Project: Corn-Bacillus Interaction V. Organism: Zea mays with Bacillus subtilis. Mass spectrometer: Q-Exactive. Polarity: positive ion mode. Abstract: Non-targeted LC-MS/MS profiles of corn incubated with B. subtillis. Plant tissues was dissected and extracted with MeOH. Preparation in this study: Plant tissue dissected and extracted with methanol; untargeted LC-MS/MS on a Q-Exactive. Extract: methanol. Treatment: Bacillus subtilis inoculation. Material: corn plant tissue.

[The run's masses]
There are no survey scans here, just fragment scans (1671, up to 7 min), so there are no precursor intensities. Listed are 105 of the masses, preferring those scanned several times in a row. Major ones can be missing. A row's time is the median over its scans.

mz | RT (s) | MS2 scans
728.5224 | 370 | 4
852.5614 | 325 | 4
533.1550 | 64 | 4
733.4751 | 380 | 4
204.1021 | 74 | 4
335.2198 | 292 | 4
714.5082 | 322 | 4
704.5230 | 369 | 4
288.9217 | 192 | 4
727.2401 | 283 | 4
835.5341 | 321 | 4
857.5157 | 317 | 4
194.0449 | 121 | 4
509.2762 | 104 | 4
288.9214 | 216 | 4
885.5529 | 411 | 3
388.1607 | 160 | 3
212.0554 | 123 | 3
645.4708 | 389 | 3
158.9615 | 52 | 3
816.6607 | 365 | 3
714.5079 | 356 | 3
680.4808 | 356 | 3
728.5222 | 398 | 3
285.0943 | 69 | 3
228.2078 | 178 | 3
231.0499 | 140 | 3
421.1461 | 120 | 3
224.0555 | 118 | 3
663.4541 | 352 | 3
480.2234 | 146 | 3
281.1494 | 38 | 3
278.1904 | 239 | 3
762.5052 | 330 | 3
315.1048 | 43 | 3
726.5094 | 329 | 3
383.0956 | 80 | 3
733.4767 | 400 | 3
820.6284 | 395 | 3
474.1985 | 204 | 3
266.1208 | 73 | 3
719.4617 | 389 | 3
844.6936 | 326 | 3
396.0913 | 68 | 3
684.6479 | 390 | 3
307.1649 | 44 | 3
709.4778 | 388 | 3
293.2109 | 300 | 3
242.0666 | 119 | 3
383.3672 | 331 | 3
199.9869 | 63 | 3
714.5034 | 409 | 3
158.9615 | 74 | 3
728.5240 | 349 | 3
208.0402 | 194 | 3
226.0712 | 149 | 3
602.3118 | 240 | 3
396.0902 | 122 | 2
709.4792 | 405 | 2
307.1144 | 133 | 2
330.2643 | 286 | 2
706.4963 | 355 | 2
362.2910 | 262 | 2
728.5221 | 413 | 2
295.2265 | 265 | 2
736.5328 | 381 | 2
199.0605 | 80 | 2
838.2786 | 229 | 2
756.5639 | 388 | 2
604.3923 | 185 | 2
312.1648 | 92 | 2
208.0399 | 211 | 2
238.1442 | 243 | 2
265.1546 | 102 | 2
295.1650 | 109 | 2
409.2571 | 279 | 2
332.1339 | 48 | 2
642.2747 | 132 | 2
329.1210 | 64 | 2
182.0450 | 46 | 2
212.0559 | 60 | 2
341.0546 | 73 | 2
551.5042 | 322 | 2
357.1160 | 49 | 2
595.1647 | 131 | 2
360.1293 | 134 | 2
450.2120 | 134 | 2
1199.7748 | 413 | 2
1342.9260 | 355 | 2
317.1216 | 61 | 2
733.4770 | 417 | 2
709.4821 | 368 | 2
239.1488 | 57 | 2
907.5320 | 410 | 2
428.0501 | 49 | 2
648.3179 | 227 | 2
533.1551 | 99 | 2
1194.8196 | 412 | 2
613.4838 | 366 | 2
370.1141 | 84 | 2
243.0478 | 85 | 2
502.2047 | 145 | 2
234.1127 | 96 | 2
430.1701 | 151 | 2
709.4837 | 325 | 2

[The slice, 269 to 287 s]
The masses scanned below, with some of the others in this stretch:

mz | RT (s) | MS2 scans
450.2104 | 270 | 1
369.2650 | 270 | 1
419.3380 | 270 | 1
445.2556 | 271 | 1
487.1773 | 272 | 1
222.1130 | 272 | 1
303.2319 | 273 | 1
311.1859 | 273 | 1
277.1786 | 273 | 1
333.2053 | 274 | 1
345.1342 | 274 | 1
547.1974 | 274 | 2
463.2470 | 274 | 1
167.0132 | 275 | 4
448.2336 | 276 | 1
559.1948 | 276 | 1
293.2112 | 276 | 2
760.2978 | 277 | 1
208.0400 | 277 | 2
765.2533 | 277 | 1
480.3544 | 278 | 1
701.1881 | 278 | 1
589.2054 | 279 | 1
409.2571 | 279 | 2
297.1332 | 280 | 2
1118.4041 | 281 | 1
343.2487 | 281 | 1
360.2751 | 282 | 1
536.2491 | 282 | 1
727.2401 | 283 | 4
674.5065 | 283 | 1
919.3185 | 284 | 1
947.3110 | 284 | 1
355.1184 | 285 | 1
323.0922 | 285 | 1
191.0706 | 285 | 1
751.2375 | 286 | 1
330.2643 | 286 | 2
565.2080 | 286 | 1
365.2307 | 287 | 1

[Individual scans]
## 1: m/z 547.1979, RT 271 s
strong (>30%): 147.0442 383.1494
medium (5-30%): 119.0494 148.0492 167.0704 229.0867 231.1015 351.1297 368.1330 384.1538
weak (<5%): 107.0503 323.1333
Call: Likely formula C31H30O9 ([M+H]+, ion C31H31O9+).
Peak formulas, by exact mass:
119.0494 = C8H7O+
147.0442 = C9H7O2+
167.0704 = C9H11O3+
229.0867 = C14H13O3+
231.1015 = C14H15O3+
383.1494 = C22H23O6+

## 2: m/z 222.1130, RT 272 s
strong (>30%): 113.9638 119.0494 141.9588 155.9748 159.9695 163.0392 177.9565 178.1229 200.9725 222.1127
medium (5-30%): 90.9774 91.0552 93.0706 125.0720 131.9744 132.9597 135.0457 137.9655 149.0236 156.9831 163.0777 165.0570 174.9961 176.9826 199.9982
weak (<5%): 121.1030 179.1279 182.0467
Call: Tentative composition C12H16NO3+. This scan alone may not settle the call. Some main peaks are unassigned, so the spectrum may be mixed.

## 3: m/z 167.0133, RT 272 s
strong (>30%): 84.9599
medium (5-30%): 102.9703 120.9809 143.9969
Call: Likely inorganic or metal-containing ion.

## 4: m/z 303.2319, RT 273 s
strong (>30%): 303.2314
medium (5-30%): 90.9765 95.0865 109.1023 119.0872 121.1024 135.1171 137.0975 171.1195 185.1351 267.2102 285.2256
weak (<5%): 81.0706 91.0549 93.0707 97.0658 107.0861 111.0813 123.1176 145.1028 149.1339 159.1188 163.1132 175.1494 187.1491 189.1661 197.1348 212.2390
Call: The ion is C20H31O2+.

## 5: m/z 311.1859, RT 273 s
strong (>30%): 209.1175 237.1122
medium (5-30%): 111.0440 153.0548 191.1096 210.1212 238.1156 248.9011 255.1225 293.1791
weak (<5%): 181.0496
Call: Likely formula C17H26O5 ([M+H]+, ion C17H27O5+).
Peak formulas, by exact mass:
111.0440 = C6H7O2+
153.0548 = C8H9O3+
181.0496 = C9H9O4+
209.1175 = C12H17O3+
237.1122 = C13H17O4+ loss of C4H10O
255.1225 = C13H19O5+ loss of C4H8

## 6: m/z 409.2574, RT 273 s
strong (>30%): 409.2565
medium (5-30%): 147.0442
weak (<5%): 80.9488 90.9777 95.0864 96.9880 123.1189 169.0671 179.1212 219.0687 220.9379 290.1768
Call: Tentative composition C23H37O6+. This scan alone may not settle the call.

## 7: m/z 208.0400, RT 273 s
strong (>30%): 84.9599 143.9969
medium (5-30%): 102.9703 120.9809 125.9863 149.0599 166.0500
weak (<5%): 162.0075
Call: Reads as calcium adduct ion (CaC7H10N3O2+).

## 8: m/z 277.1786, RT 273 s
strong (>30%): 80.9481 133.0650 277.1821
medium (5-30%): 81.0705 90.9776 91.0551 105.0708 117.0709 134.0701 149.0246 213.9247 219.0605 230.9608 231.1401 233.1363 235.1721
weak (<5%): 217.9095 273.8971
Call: Fragments with one fitting formula: 81.0705 C6H9+.

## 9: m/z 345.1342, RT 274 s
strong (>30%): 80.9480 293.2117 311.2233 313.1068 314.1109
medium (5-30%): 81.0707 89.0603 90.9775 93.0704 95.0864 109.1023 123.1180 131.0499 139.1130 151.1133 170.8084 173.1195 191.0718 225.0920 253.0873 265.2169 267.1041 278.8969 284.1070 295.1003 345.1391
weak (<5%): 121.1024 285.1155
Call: The ion is C19H21O6+. This scan alone may not settle the call. Some main peaks are unassigned, so the spectrum may be mixed.

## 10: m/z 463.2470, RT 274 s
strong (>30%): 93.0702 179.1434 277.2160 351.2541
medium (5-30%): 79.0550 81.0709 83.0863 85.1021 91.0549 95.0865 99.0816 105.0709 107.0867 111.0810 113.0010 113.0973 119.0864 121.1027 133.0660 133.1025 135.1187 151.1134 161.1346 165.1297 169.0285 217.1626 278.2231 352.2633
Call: Fragments with one fitting formula: 119.0864 C9H11+, 111.0810 C7H11O+, 93.0702 C7H9+, 91.0549 C7H7+, 83.0863 C6H11+, 79.0550 C6H7+.

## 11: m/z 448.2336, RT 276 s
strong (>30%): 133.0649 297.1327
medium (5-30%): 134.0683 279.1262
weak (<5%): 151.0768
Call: Likely formula C24H30O7 ([M+NH4]+, ion C24H34NO7+). This scan alone may not settle the call.
Peak formulas, by exact mass:
133.0649 = C9H9O+
297.1327 = C15H21O6+

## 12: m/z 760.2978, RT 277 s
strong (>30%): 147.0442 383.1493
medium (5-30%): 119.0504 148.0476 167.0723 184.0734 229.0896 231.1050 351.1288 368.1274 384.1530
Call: Likely formula C41H42O13 ([M+NH4]+, ion C41H46NO13+).
Peak formulas, by exact mass:
147.0442 = C9H7O2+
351.1288 = C14H23O10+
368.1274 = C24H18NO3+
383.1493 = C22H23O6+

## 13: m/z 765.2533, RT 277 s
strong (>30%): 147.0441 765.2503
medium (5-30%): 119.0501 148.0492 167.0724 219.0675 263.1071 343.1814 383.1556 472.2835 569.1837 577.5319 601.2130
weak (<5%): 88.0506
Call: Elutes with scan 12, and together they fit one molecule, C41H42O13, as [M+NH4]+ there and [M+Na]+ here. So this ion is probably C41H42NaO13+.
Peak formulas, by exact mass:
119.0501 = C8H7O+
147.0441 = C9H7O2+
263.1071 = C18H15O2+
383.1556 = C15H27O11+
569.1837 = C33H29O9+
765.2503 = C41H42NaO13+ (precursor)

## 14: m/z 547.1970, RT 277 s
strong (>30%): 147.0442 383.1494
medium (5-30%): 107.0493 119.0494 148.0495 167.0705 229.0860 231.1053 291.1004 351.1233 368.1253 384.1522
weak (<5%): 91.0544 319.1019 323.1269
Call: Likely formula C31H30O9 ([M+H]+, ion C31H31O9+).
Peak formulas, by exact mass:
91.0544 = C7H7+
107.0493 = C7H7O+
119.0494 = C8H7O+
147.0442 = C9H7O2+
167.0705 = C9H11O3+
229.0860 = C14H13O3+
291.1004 = C19H15O3+
319.1019 = C13H19O9+
323.1269 = C20H19O4+
351.1233 = C21H19O5+
383.1494 = C22H23O6+

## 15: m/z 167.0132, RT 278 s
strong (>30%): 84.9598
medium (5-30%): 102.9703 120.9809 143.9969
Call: Likely inorganic or metal-containing ion.

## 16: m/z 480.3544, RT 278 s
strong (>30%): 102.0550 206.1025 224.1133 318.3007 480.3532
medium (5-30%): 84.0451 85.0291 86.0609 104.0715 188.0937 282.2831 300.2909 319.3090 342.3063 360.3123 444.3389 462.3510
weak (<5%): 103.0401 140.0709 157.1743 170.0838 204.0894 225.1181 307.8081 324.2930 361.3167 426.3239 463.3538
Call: Likely formula C24H49NO8 ([M+H]+, ion C24H50NO8+). This scan alone may not settle the call.
Peak formulas, by exact mass:
84.0451 = C4H6NO+
85.0291 = C4H5O2+
86.0609 = C4H8NO+
102.0550 = C4H8NO2+
104.0715 = C4H10NO2+
140.0709 = C7H10NO2+
206.1025 = C8H16NO5+
224.1133 = C8H18NO6+
300.2909 = C18H38NO2+
318.3007 = C18H40NO3+
360.3123 = C20H42NO4+
426.3239 = C24H44NO5+ loss of 3 H2O
480.3532 = C24H50NO8+ (precursor)

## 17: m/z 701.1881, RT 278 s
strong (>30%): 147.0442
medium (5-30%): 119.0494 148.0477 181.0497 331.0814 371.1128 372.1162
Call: Ranked ion formulas (unconfirmed): C25H37N2O21+ 0.18.

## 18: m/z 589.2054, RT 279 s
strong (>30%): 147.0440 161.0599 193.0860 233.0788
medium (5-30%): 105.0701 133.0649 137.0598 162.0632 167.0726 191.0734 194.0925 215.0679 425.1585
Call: Tentative composition C31H34NaO10+.
Peak formulas, by exact mass:
105.0701 = C8H9+
133.0649 = C9H9O+
137.0598 = C8H9O2+
147.0440 = C9H7O2+
161.0599 = C10H9O2+
193.0860 = C11H13O3+
215.0679 = C11H12NaO3+
233.0788 = C11H14NaO4+

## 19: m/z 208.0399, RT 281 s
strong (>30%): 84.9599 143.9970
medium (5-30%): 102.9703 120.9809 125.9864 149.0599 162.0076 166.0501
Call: Reads as calcium adduct ion (CaC7H10N3O2+).

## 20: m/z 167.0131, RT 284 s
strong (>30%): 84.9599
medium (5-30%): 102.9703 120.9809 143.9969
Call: Likely inorganic or metal-containing ion.

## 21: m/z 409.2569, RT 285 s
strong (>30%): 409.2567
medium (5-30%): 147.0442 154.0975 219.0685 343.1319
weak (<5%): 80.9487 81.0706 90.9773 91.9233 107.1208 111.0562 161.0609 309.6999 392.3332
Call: Tentative composition C23H37O6+. This scan alone may not settle the call.

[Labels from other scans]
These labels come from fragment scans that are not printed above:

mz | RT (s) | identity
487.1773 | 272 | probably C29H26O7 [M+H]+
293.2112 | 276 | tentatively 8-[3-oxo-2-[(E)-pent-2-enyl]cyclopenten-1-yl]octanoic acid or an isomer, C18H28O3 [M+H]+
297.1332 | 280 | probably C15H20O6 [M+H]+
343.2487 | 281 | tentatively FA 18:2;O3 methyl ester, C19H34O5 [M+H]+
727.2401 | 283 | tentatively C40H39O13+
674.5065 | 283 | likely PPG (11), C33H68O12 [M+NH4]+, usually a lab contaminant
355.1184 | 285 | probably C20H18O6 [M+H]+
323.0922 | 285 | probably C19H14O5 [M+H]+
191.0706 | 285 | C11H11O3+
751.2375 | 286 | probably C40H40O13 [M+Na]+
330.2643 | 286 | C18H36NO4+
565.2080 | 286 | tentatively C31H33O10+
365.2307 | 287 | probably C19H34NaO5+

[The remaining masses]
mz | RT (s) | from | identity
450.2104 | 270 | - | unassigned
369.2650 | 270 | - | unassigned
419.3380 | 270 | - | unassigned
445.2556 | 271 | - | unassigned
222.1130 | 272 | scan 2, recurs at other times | tentatively C12H16NO3+ (the spectrum may be mixed) (perhaps background, or a peak's tail)
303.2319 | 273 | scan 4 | probably C20H31O2+
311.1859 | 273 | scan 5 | probably C17H26O5 [M+H]+
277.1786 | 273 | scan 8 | unassigned
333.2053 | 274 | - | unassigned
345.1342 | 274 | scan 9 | probably C19H21O6+ (the spectrum may be mixed)
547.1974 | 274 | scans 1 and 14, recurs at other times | probably C31H30O9 [M+H]+ (perhaps background, or a peak's tail)
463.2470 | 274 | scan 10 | unassigned
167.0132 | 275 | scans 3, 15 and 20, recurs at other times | probably an inorganic or metal-containing ion (perhaps background, or a peak's tail)
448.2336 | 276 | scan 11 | probably C24H30O7 [M+NH4]+
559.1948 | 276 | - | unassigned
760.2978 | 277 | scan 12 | probably C41H42O13 [M+NH4]+
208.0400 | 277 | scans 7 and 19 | probably a calcium adduct ion
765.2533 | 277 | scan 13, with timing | probably [M+Na]+ of the molecule that gives 760.2978 (C41H42O13)
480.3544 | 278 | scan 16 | probably C24H49NO8 [M+H]+
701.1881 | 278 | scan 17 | unassigned
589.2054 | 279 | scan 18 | tentatively C31H34NaO10+
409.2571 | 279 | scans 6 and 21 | tentatively C23H37O6+
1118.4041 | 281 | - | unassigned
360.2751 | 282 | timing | probably [M+NH4]+ of the molecule that gives 343.2487 (tentatively FA 18:2;O3 methyl ester)
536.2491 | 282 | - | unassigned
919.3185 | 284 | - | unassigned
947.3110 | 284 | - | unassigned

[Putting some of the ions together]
- At 277 s, 2 masses probably come from one molecule, C41H42O13: 760.2978 [M+NH4]+ and 765.2533 [M+Na]+.
- At 281 s, 2 masses probably come from one molecule, tentatively FA 18:2;O3 methyl ester (C19H34O5): 343.2487 [M+H]+ and 360.2751 [M+NH4]+.